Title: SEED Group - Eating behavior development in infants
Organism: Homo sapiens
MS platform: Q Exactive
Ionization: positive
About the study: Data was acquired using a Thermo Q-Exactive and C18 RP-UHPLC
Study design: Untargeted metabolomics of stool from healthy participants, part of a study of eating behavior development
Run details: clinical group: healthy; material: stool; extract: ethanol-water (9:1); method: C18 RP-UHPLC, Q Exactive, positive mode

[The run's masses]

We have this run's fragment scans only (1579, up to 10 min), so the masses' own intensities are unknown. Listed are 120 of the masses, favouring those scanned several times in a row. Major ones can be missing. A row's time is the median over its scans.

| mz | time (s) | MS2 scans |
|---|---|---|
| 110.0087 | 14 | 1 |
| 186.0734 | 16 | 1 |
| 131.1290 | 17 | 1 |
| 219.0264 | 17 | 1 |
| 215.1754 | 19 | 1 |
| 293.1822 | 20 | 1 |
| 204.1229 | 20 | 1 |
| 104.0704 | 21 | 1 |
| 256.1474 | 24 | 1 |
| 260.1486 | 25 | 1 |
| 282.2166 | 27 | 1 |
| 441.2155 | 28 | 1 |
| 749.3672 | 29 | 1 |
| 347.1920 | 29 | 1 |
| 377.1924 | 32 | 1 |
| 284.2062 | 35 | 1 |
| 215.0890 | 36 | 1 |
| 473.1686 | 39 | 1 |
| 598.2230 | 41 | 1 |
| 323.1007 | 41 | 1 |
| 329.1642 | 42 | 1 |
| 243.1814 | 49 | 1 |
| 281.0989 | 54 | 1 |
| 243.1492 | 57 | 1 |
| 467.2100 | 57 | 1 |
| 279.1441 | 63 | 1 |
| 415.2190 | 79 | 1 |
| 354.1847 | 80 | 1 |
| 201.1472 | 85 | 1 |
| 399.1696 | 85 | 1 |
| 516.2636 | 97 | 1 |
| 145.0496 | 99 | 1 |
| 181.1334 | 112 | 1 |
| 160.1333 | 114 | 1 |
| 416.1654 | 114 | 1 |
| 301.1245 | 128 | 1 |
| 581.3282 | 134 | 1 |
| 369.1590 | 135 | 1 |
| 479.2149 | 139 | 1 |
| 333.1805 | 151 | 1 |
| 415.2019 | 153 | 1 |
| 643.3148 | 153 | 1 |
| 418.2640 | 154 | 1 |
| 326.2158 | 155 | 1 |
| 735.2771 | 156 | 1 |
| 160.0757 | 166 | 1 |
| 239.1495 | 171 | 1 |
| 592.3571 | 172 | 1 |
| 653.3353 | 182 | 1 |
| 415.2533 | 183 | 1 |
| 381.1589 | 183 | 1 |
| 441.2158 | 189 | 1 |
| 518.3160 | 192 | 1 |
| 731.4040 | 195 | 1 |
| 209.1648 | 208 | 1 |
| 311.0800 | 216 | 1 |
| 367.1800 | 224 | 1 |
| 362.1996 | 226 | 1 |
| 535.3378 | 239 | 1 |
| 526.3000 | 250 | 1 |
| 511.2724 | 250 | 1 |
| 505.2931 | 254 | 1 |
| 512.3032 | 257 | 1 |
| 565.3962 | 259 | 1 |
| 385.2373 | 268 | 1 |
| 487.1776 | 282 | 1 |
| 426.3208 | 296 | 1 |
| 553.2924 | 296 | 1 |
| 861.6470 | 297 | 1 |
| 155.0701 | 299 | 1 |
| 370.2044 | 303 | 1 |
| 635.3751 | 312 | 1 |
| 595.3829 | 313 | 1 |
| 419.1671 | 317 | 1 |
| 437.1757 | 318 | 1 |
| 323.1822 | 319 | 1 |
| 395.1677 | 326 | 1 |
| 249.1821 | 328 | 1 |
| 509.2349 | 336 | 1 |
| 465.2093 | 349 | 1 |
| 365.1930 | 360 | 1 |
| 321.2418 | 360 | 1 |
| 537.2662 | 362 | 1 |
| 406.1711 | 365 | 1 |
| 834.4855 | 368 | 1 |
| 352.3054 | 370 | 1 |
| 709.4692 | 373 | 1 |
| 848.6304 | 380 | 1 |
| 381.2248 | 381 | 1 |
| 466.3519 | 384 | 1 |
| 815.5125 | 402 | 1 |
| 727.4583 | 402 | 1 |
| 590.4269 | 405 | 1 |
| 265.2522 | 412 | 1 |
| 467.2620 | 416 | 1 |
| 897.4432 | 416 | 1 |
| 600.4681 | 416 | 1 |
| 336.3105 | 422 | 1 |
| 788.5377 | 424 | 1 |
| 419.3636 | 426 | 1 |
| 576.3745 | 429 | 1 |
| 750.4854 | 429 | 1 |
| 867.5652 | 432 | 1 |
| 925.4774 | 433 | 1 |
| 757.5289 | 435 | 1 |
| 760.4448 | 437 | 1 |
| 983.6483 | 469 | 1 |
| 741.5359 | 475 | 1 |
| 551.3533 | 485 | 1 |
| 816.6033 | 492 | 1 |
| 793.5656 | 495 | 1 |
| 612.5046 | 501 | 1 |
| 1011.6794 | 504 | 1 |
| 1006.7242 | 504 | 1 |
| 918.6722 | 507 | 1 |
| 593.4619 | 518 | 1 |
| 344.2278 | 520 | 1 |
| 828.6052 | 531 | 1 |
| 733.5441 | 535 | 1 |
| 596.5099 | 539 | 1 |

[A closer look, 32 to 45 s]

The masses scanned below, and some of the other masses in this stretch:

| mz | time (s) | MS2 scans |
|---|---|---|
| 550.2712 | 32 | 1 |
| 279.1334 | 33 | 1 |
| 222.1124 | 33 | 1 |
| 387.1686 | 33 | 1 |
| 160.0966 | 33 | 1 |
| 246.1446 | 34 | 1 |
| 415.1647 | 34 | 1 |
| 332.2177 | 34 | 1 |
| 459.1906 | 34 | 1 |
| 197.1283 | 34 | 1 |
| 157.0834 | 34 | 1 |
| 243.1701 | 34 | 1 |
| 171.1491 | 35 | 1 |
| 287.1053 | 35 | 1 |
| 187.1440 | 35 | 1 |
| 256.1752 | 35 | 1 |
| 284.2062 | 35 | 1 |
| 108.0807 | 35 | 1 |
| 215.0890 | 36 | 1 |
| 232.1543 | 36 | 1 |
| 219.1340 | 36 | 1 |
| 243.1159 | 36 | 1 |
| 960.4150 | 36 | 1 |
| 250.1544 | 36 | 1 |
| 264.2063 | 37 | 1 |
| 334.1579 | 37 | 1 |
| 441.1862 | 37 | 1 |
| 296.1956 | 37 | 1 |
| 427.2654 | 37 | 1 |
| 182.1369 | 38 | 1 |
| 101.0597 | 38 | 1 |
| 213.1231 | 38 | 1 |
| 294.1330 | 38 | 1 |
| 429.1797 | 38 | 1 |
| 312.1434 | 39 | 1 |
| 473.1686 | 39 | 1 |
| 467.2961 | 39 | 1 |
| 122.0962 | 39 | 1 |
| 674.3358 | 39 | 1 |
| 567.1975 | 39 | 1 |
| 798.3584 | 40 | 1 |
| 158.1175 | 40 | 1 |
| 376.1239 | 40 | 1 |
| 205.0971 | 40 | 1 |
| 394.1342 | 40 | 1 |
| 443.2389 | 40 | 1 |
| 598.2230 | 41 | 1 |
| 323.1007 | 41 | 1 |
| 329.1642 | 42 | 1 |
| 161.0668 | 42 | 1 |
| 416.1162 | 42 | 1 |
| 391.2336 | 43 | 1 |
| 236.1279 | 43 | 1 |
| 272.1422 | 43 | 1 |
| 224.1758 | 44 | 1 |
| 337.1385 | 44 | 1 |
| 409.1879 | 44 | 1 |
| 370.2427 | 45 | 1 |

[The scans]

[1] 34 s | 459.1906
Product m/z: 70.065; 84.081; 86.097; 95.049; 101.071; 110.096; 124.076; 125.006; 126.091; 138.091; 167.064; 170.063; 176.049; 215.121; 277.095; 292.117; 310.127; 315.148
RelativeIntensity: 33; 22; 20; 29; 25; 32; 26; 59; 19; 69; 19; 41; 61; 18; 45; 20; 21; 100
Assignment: Tentative formulas, best first: C19H31N4O7S+, score 0.17. By mass alone: 138.091 C8H12NO+, 126.091 C7H12NO+, 124.076 C7H10NO+, 110.096 C7H12N+, 101.071 C4H9N2O+, 95.049 C6H7O+, 86.097 C5H12N+, 84.081 C5H10N+, 70.065 C4H8N+. Commonly read as 86.097 (leucine or isoleucine immonium), 84.081 (lysine or pipecolate immonium), 70.065 (proline immonium), though other structures fit.

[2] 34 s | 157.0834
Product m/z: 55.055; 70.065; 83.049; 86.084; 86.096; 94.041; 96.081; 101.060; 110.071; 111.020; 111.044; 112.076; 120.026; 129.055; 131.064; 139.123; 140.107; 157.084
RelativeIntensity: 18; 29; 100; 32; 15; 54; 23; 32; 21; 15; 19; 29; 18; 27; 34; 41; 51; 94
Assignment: By mass alone: 112.076 C6H10NO+, 111.044 C6H7O2+, 110.071 C5H8N3+, 101.060 C5H9O2+, 83.049 C5H7O+. Commonly read as 110.071 (histidine immonium), though other structures fit.

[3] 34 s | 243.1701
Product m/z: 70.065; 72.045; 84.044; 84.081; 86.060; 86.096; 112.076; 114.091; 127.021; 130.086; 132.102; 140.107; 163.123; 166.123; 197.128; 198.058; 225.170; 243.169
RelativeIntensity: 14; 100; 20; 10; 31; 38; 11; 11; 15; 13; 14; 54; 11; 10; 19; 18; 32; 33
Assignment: Tentative composition C12H23N2O3+. Estimated probability 0.80.
Fragment ions:
m/z 70.065 C4H8N+ (C8H15NO3 lost)
m/z 72.045 C3H6NO+ (C9H17NO2 lost)
m/z 84.044 C4H6NO+ (C8H17NO2 lost)
m/z 84.081 C5H10N+ (C7H13NO3 lost)
m/z 86.060 C4H8NO+ (C8H15NO2 lost)
m/z 86.096 C5H12N+ (C7H11NO3 lost)
m/z 112.076 C6H10NO+ (C6H13NO2 lost)
m/z 114.091 C6H12NO+ (C6H11NO2 lost)
m/z 130.086 C6H12NO2+ (C6H11NO lost)
m/z 132.102 C6H14NO2+ (C6H9NO lost)
m/z 140.107 C8H14NO+ (C4H9NO2 lost)
m/z 163.123 C10H15N2+
m/z 166.123 C10H16NO+ (C2H7NO2 lost)
m/z 197.128 C10H17N2O2+ (C2H6O lost)
m/z 243.169 C12H23N2O3+ precursor

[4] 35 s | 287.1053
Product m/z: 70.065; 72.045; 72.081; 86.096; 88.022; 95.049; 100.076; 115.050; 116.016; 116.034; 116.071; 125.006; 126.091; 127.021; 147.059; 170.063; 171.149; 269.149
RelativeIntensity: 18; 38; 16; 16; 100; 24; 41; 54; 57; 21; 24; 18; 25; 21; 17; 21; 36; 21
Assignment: Tentative composition C12H19N2O4S+. Estimated probability 0.67. Class: Carboxylic acids and derivatives.
Fragment ions:
m/z 70.065 C4H8N+
m/z 72.045 C3H6NO+
m/z 72.081 C4H10N+
m/z 86.096 C5H12N+
m/z 88.022 C3H6NS+ (C9H13NO4 lost)
m/z 95.049 C6H7O+ (C6H12N2O3S lost)
m/z 100.076 C5H10NO+ (C7H9NO3S lost)
m/z 115.050 C4H7N2O2+ (C8H12O2S lost)
m/z 116.016 C4H6NOS+ (C8H13NO3 lost)
m/z 116.034 C4H6NO3+ (C8H13NOS lost)
m/z 116.071 C5H10NO2+ (C7H9NO2S lost)
m/z 125.006 C6H5OS+ (C6H14N2O3 lost)
m/z 126.091 C7H12NO+ (C5H7NO3S lost)
m/z 127.021 C6H7OS+ (C6H12N2O3 lost)
m/z 147.059 C5H11N2OS+ (C7H8O3 lost)
m/z 170.063 C8H12NOS+ (C4H7NO3 lost)
m/z 171.149 C9H19N2O+ (C3O3S lost)

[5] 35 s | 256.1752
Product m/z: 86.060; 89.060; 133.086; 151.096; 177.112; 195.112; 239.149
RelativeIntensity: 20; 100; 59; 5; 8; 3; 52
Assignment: [M+NH4]+ of C10H22O6; probably pentaethylene glycol, OCCOCCOCCOCCOCCO or a near isomer. Estimated probability 0.74. Class: Organooxygen compounds.
Chance of each structure for C10H22O6 [M+NH4]+:
pentaethylene glycol, OCCOCCOCCOCCOCCO (0.45)
something else (0.55)
Fragment ions:
m/z 89.060 C4H9O2+
m/z 151.096 C6H15O4+ (C4H11NO2 lost)
m/z 177.112 C8H17O4+
m/z 239.149 C10H23O6+ (NH3 lost)

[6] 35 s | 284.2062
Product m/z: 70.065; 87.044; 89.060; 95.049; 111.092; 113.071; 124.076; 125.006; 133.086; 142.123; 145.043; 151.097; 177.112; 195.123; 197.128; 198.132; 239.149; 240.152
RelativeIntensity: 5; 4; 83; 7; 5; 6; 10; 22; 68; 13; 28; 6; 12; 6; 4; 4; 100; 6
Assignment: [M+NH4]+ of C12H26O6; best candidate, uncertain: 3,6,9,12,15-Pentaoxaheptadecan-1-ol, CCOCCOCCOCCOCCOCCO. Estimated probability 0.52. Class: Organooxygen compounds.
Chance of each structure for C12H26O6 [M+NH4]+:
3,6,9,12,15-Pentaoxaheptadecan-1-ol, CCOCCOCCOCCOCCOCCO (0.52)
something else (0.48)
Fragment ions:
m/z 89.060 C4H9O2+
m/z 95.049 C6H7O+
m/z 151.097 C6H15O4+ (C6H15NO2 lost)
m/z 195.123 C8H19O5+ (C4H11NO lost)
m/z 239.149 C10H23O6+ (C2H7N lost)

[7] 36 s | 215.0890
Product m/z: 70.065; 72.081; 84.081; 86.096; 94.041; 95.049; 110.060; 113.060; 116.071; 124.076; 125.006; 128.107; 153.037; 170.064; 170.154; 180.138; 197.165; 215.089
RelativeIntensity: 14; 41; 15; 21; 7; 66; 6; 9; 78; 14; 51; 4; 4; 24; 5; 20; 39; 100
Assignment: By mass alone: 124.076 C7H10NO+, 110.060 C6H8NO+, 84.081 C5H10N+, 72.081 C4H10N+, 70.065 C4H8N+. Commonly read as 84.081 (lysine or pipecolate immonium), 70.065 (proline immonium), though other structures fit.

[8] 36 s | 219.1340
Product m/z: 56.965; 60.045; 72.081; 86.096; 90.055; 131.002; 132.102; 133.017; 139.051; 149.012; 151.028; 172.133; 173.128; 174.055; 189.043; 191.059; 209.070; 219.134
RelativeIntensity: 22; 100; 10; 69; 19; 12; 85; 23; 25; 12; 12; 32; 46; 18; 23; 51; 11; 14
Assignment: Tentatively Serylleucine, CC(C)CC(NC(=O)C(N)CO)C(=O)O or a related isomer (C9H18N2O4, [M+H]+). Estimated probability 0.63. Class: Carboxylic acids and derivatives.
Fragment ions:
m/z 60.045 C2H6NO+ (C7H13NO3 lost)
m/z 72.081 C4H10N+ (C5H9NO4 lost)
m/z 86.096 C5H12N+ (C4H7NO4 lost)
m/z 90.055 C3H8NO2+ (C6H11NO2 lost)
m/z 132.102 C6H14NO2+ (C3H5NO2 lost)
m/z 173.128 C8H17N2O2+ (CH2O2 lost)
m/z 219.134 C9H19N2O4+ precursor

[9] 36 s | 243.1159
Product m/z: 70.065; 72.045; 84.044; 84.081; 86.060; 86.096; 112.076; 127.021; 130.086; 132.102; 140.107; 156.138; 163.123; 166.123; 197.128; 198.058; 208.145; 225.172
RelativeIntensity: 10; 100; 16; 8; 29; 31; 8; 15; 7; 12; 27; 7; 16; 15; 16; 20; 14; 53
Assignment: Tentative composition C11H19N2O2S+. Estimated probability 0.55.
Fragment ions:
m/z 70.065 C4H8N+ (C7H11NO2S lost)
m/z 72.045 C3H6NO+ (C8H13NOS lost)
m/z 84.044 C4H6NO+ (C7H13NOS lost)
m/z 84.081 C5H10N+ (C6H9NO2S lost)
m/z 86.060 C4H8NO+ (C7H11NOS lost)
m/z 86.096 C5H12N+ (C6H7NO2S lost)
m/z 112.076 C6H10NO+ (C5H9NOS lost)
m/z 127.021 C6H7OS+ (C5H12N2O lost)
m/z 130.086 C6H12NO2+ (C5H7NS lost)
m/z 132.102 C6H14NO2+ (C5H5NS lost)
m/z 140.107 C8H14NO+ (C3H5NOS lost)
m/z 156.138 C9H18NO+ (C2HNOS lost)
m/z 163.123 C10H15N2+ (CH4O2S lost)
m/z 166.123 C10H16NO+ (CH3NOS lost)
m/z 197.128 C10H17N2O2+ (CH2S lost)
m/z 198.058 C9H12NO2S+ (C2H7N lost)

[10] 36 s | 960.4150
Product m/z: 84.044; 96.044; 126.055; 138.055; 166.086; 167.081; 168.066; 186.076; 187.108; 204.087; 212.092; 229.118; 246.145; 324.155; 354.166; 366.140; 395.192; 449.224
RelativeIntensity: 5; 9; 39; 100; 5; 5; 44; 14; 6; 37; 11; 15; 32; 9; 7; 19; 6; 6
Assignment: By mass alone: 168.066 C8H10NO3+, 167.081 C8H11N2O2+, 138.055 C7H8NO2+, 126.055 C6H8NO2+, 96.044 C5H6NO+, 84.044 C4H6NO+.

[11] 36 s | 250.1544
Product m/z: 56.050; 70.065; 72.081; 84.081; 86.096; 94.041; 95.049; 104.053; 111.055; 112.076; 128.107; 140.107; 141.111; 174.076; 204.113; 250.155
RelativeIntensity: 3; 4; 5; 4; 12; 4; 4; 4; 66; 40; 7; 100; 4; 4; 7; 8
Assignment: Ion C13H20N3O2+, likely [M+H]+ of C13H19N3O2; structure open. Estimated probability 0.76.
Fragment ions:
m/z 72.081 C4H10N+ (C9H10N2O2 lost)
m/z 86.096 C5H12N+ (C8H8N2O2 lost)
m/z 111.055 C5H7N2O+ (C8H13NO lost)
m/z 112.076 C6H10NO+ (C7H10N2O lost)
m/z 128.107 C7H14NO+ (C6H6N2O lost)
m/z 140.107 C8H14NO+ (C5H6N2O lost)
m/z 204.113 C11H14N3O+ (C2H6O lost)
m/z 250.155 C13H20N3O2+ precursor

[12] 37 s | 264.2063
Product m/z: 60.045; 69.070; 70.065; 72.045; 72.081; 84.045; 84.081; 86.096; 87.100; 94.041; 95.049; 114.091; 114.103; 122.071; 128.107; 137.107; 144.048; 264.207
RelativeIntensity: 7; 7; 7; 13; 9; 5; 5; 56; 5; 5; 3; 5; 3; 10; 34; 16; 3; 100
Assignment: Tentative formulas, best first: C15H26N3O+, score 0.48. By mass alone: 137.107 C8H13N2+, 128.107 C7H14NO+, 122.071 C6H8N3+, 114.091 C6H12NO+, 95.049 C6H7O+, 86.096 C5H12N+, 84.081 C5H10N+, 84.045 C4H6NO+, 72.081 C4H10N+, 72.045 C3H6NO+, 70.065 C4H8N+, 69.070 C5H9+, 60.045 C2H6NO+. Commonly read as 86.096 (leucine or isoleucine immonium), though other structures fit.

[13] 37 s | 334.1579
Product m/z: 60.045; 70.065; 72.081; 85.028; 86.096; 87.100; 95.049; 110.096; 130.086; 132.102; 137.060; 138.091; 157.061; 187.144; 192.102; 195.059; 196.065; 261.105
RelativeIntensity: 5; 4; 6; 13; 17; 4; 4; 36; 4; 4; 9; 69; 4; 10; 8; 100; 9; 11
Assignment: Tentative formulas, best first: C17H24N3O2S+, score 0.57. The first would be C17H23N3O2S as [M+H]+. Under C17H24N3O2S+: fragments: 261.105 C14H17N2OS+, 195.059 C9H11N2OS+, 192.102 C11H14NO2+, 187.144 C9H19N2O2+, 138.091 C8H12NO+, 137.060 C8H9O2+, 132.102 C6H14NO2+, 130.086 C6H12NO2+, 110.096 C7H12N+, 86.096 C5H12N+, 85.028 C4H5O2+, 72.081 C4H10N+, 60.045 C2H6NO+.

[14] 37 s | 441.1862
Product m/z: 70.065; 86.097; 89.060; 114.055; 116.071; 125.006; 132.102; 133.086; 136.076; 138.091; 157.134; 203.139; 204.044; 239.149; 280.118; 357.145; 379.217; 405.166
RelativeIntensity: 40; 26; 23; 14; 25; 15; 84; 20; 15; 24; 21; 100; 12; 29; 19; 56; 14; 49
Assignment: Tentative composition C20H29N2O9+. Estimated probability 0.56.
Chance of each structure for C20H28N2O9 [M+H]+:
NC(Cc1ccc(O)cc1)C(=O)N1CCCC1C(=O)OCC1OC(O)C(O)C(O)C1O (0.09)
O=C(CNC(Cc1ccc(O)cc1)C(=O)N1CCCC1C(=O)O)C(O)C(O)C(O)CO (in silico) (0.06)
O=C(O)C1CCCN1C(=O)C(Cc1ccc(O)cc1)NCC1(O)OC(CO)C(O)C1O (in silico) (0.04)
something else (0.81)
Fragment ions:
m/z 70.065 C4H8N+
m/z 86.097 C5H12N+
m/z 89.060 C4H9O2+
m/z 114.055 C5H8NO2+
m/z 116.071 C5H10NO2+
m/z 132.102 C6H14NO2+
m/z 136.076 C8H10NO+
m/z 138.091 C8H12NO+
m/z 157.134 C8H17N2O+
m/z 203.139 C9H19N2O3+
m/z 239.149 C10H23O6+
m/z 280.118 C14H18NO5+ (C6H11NO4 lost)
m/z 357.145 C19H21N2O5+
m/z 405.166 C20H25N2O7+ (2 H2O lost)

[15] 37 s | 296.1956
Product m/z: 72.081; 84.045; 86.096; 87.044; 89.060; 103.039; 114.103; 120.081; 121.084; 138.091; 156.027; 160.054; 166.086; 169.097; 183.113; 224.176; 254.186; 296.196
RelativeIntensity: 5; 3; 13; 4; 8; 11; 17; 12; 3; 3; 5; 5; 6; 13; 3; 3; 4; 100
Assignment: Tentative formulas, best first: C15H26N3O3+, score 0.65. Under C15H26N3O3+: assigned ions: 254.186 C13H24N3O2+, 224.176 C12H22N3O+, 183.113 C9H15N2O2+, 169.097 C8H13N2O2+, 166.086 C9H12NO2+, 138.091 C8H12NO+, 120.081 C8H10N+, 114.103 C5H12N3+, 103.039 C4H7O3+, 87.044 C4H7O2+, 86.096 C5H12N+, 84.045 C4H6NO+, 72.081 C4H10N+. Mass differences fit C2H2O to 254.186.

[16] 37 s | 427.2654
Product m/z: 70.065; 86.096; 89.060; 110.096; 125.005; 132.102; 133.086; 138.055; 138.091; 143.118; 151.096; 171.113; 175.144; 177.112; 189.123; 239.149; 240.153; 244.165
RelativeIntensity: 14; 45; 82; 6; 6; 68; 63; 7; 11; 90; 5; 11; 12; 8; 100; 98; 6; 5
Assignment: By mass alone: 171.113 C8H15N2O2+, 143.118 C7H15N2O+, 138.091 C8H12NO+, 138.055 C7H8NO2+, 132.102 C6H14NO2+, 110.096 C7H12N+, 89.060 C4H9O2+, 86.096 C5H12N+, 70.065 C4H8N+. Commonly read as 89.060 (polyethylene glycol unit), 86.096 (leucine or isoleucine immonium), though other structures fit.

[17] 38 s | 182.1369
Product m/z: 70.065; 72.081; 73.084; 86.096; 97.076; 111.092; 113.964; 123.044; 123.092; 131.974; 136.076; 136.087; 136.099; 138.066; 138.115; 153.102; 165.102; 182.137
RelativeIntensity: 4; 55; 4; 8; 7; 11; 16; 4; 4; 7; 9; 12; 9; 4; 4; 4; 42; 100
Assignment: No annotation.

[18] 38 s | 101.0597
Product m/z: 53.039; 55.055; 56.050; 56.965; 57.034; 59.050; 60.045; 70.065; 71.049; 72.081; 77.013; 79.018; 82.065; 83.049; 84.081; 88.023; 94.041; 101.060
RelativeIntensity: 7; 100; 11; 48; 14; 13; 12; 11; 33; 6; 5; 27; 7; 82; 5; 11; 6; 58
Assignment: Mass differences fit H2O to 83.049, CH2O to 71.049, C2H2O to 59.050, CH2O2 to 55.055. By mass alone: 83.049 C5H7O+, 71.049 C4H7O+, 60.045 C2H6NO+, 59.050 C3H7O+, 57.034 C3H5O+, 56.050 C3H6N+, 55.055 C4H7+, 53.039 C4H5+.

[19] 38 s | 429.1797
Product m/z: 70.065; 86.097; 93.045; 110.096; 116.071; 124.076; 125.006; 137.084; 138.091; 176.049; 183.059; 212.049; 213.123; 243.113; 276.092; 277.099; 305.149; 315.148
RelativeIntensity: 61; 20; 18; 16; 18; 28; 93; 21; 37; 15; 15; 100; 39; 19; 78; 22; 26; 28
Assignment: Tentative formulas, best first: C18H29N4O6S+, score 0.17. By mass alone: 138.091 C8H12NO+, 124.076 C7H10NO+, 116.071 C5H10NO2+, 110.096 C7H12N+, 93.045 C5H5N2+, 86.097 C5H12N+, 70.065 C4H8N+. Commonly read as 86.097 (leucine or isoleucine immonium), 70.065 (proline immonium), though other structures fit.

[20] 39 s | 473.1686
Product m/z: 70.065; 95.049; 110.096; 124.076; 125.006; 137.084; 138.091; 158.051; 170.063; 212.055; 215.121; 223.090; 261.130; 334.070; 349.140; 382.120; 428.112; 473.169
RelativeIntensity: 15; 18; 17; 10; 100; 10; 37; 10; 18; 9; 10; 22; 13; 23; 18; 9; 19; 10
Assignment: Mass differences fit C2H7N to 428.112. By mass alone: 138.091 C8H12NO+, 124.076 C7H10NO+, 110.096 C7H12N+, 95.049 C6H7O+, 70.065 C4H8N+. Commonly read as 70.065 (proline immonium), though other structures fit.

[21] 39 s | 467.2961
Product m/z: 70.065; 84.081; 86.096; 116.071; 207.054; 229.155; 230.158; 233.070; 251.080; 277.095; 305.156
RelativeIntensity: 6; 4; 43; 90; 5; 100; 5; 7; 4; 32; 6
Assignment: By mass alone: 116.071 C5H10NO2+, 86.096 C5H12N+, 70.065 C4H8N+. Commonly read as 86.096 (leucine or isoleucine immonium), though other structures fit.

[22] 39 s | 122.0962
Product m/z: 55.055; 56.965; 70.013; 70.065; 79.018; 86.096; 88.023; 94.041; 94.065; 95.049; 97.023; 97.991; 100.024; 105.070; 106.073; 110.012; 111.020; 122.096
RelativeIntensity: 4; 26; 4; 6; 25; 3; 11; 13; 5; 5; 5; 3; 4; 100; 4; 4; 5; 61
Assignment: Composition C8H12N+; not identified further. Estimated probability 1.00. Class: Benzene and substituted derivatives.
Fragment ions:
m/z 70.065 C4H8N+ (C4H4 lost)
m/z 94.065 C6H8N+ (C2H4 lost)
m/z 105.070 C8H9+ (NH3 lost)
m/z 122.096 C8H12N+ precursor

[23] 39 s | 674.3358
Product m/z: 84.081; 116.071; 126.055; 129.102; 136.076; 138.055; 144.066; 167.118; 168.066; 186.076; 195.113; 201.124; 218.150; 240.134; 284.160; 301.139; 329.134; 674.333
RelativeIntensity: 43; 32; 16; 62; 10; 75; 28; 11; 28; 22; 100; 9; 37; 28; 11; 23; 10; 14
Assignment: Ion C28H48N7O12+, likely [M+H]+ of C28H47N7O12; structure open. Estimated probability 0.89. Class: Carboxylic acids and derivatives.
Chance of each structure:
CC(=O)NC1C2OCC(O2)C(O)C1OC(C)C(=O)NC(C)C(=O)NC(CCC(=O)NC(CCCCN)C(=O)NC(C)C(=O)O)C(N)=O as [M+H]+ (in silico) (0.15)
CC(=O)NC1C(O)OC(CO)C(O)C1OC(C)C(=O)NC(C)C(=O)NC(CCC(=O)NC(CCCCN)C(=O)NC(C)C(=O)O)C(N)=O as [M+H-H2O]+ (0.06)
something else (0.79)
Fragment ions:
m/z 84.081 C5H10N+
m/z 116.071 C5H10NO2+
m/z 126.055 C6H8NO2+
m/z 129.102 C6H13N2O+
m/z 136.076 C8H10NO+
m/z 138.055 C7H8NO2+
m/z 144.066 C6H10NO3+
m/z 167.118 C9H15N2O+
m/z 168.066 C8H10NO3+
m/z 186.076 C8H12NO4+
m/z 195.113 C10H15N2O2+
m/z 201.124 C9H17N2O3+
m/z 218.150 C9H20N3O3+
m/z 240.134 C11H18N3O3+
m/z 284.160 C13H22N3O4+
m/z 301.139 C13H21N2O6+
m/z 674.333 C28H48N7O12+ precursor

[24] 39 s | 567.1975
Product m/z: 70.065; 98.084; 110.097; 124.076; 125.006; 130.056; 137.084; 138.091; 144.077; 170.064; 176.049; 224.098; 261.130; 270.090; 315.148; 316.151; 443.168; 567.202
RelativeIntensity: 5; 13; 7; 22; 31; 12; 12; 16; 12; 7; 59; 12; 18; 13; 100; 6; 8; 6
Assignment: By mass alone: 144.077 C5H10N3O2+, 138.091 C8H12NO+, 124.076 C7H10NO+, 110.097 C7H12N+, 70.065 C4H8N+.

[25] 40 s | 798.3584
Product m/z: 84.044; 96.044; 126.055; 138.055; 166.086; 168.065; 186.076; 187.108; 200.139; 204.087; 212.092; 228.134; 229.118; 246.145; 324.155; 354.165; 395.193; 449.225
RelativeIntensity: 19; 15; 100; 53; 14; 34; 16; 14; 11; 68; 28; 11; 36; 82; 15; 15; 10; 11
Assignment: By mass alone: 168.065 C8H10NO3+, 138.055 C7H8NO2+, 126.055 C6H8NO2+, 96.044 C5H6NO+, 84.044 C4H6NO+. Commonly read as 84.044 (glutamate or glutamine fragment), though other structures fit.

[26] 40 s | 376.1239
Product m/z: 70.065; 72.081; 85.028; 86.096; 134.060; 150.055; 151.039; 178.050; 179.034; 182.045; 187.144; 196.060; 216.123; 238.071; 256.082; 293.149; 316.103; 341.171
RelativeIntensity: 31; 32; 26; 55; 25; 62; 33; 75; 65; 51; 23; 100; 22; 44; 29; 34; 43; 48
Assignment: Composition C15H22NO10+; not identified further. Estimated probability 1.00.
Fragment ions:
m/z 70.065 C4H8N+
m/z 72.081 C4H10N+
m/z 85.028 C4H5O2+
m/z 86.096 C5H12N+
m/z 134.060 C8H8NO+
m/z 150.055 C8H8NO2+
m/z 151.039 C8H7O3+
m/z 178.050 C9H8NO3+ (C6H14O7 lost)
m/z 179.034 C9H7O4+ (C6H15NO6 lost)
m/z 182.045 C8H8NO4+ (C7H14O6 lost)
m/z 196.060 C9H10NO4+ (C6H12O6 lost)
m/z 216.123 C10H18NO4+ (C5H4O6 lost)
m/z 238.071 C11H12NO5+ (C4H10O5 lost)
m/z 256.082 C11H14NO6+ (C4H8O4 lost)
m/z 316.103 C13H18NO8+ (C2H4O2 lost)

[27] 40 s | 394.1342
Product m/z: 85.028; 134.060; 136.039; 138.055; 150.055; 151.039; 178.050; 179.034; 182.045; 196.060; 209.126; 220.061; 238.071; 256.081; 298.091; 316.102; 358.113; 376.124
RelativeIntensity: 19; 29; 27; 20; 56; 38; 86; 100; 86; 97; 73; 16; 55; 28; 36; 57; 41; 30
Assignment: Composition C15H24NO11+; not identified further. Estimated probability 1.00.
Fragment ions:
m/z 85.028 C4H5O2+
m/z 134.060 C8H8NO+
m/z 136.039 C7H6NO2+
m/z 138.055 C7H8NO2+
m/z 150.055 C8H8NO2+
m/z 151.039 C8H7O3+
m/z 178.050 C9H8NO3+
m/z 179.034 C9H7O4+
m/z 182.045 C8H8NO4+
m/z 196.060 C9H10NO4+ (C6H14O7 lost)
m/z 256.081 C11H14NO6+ (C4H10O5 lost)
m/z 298.091 C13H16NO7+
m/z 316.102 C13H18NO8+ (C2H6O3 lost)
m/z 358.113 C15H20NO9+ (2 H2O lost)
m/z 376.124 C15H22NO10+ (H2O lost)

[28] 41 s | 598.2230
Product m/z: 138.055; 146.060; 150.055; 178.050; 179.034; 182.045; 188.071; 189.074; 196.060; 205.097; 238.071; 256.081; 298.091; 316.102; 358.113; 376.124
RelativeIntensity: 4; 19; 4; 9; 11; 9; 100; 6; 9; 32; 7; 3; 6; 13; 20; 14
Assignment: Tentative composition C28H33FN7O5S+. Estimated probability 0.51.
Fragment ions:
m/z 146.060 C9H8NO+
m/z 205.097 C11H13N2O2+
m/z 298.091 C14H17FNO3S+

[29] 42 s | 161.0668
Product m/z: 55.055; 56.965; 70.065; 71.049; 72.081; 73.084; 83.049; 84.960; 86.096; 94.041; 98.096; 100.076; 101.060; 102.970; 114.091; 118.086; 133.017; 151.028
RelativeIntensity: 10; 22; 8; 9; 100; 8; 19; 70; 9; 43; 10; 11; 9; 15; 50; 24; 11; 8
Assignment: By mass alone: 101.060 C5H9O2+, 100.076 C5H10NO+, 83.049 C5H7O+, 71.049 C4H7O+, 70.065 C4H8N+.

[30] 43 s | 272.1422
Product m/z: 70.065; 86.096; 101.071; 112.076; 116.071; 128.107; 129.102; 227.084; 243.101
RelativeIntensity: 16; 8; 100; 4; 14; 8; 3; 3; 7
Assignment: Tentative formulas, best first: C12H22N3O2S+, score 0.71. The first would be C12H21N3O2S as [M+H]+. Under C12H22N3O2S+: fragments: 128.107 C7H14NO+, 116.071 C5H10NO2+, 101.071 C4H9N2O+, 86.096 C5H12N+, 70.065 C4H8N+.

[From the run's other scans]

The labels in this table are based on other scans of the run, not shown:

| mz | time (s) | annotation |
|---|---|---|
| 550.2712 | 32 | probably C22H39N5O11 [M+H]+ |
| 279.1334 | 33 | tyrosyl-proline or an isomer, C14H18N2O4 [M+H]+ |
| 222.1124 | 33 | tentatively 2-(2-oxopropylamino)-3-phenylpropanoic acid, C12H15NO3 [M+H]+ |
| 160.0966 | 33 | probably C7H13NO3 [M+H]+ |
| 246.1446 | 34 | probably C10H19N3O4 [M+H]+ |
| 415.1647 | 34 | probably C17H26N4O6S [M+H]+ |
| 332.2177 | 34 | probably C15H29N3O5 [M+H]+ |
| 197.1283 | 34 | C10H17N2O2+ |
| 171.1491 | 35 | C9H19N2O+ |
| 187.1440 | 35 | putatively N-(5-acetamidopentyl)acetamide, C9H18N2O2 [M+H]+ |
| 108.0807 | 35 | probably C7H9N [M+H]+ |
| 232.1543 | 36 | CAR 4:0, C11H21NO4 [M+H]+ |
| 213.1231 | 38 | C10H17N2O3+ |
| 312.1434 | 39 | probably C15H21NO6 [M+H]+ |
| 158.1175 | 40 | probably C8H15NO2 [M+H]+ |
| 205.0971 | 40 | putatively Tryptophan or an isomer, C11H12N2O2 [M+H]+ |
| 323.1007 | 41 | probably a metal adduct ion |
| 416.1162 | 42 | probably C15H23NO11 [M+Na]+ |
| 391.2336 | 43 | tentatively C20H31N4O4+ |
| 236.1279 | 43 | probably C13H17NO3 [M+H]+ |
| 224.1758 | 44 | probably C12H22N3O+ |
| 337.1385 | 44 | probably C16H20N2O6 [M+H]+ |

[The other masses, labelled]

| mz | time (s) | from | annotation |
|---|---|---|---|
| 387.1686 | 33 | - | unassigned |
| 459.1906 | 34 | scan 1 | unassigned |
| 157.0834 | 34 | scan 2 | unassigned |
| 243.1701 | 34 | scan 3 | tentatively C12H23N2O3+ |
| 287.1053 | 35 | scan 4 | tentatively C12H19N2O4S+ |
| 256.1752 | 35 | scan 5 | likely pentaethylene glycol or an isomer, C10H22O6 [M+NH4]+, usually a lab contaminant |
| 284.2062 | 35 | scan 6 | tentatively 3,6,9,12,15-Pentaoxaheptadecan-1-ol, C12H26O6 [M+NH4]+, usually a lab contaminant |
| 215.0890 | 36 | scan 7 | unassigned |
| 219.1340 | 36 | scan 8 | tentatively Serylleucine or an isomer, C9H18N2O4 [M+H]+ |
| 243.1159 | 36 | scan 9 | tentatively C11H19N2O2S+ |
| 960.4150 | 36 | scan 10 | unassigned |
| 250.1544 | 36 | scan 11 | probably C13H19N3O2 [M+H]+ |
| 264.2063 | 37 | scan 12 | unassigned |
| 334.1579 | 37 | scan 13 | unassigned |
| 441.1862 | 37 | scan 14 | tentatively C20H29N2O9+ |
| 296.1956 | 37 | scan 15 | unassigned |
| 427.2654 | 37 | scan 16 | unassigned |
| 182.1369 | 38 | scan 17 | unassigned |
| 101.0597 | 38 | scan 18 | unassigned |
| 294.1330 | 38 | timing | probably [M+H-H2O]+ of the molecule that gives 312.1434 (C15H21NO6) |
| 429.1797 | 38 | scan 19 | unassigned |
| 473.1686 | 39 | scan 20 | unassigned |
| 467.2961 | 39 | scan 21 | unassigned |
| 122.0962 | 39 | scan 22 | C8H12N+ |
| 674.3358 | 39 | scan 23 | probably C28H47N7O12 [M+H]+ |
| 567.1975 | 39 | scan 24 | unassigned |
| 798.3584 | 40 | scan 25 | unassigned |
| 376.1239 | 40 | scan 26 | C15H22NO10+ |
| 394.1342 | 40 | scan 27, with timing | probably [M+H]+ of the molecule that gives 416.1162 (C15H23NO11) |
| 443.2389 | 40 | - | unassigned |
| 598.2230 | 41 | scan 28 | tentatively C28H33FN7O5S+ |
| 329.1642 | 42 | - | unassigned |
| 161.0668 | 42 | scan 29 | unassigned |
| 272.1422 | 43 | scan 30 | unassigned |
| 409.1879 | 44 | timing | probably [2M+H]+ of the molecule that gives 205.0971 (putatively Tryptophan or an isomer) |
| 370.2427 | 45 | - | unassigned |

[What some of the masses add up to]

- At 39 s, 2 masses probably come from one molecule, C15H21NO6: 312.1434 [M+H]+ and 294.1330 [M+H-H2O]+.
- At 40 s, 2 masses probably come from one molecule, putatively Tryptophan or an isomer (C11H12N2O2): 205.0971 [M+H]+ and 409.1879 [2M+H]+.
- At 42 s, 2 masses probably come from one molecule, C15H23NO11: 416.1162 [M+Na]+ and 394.1342 [M+H]+.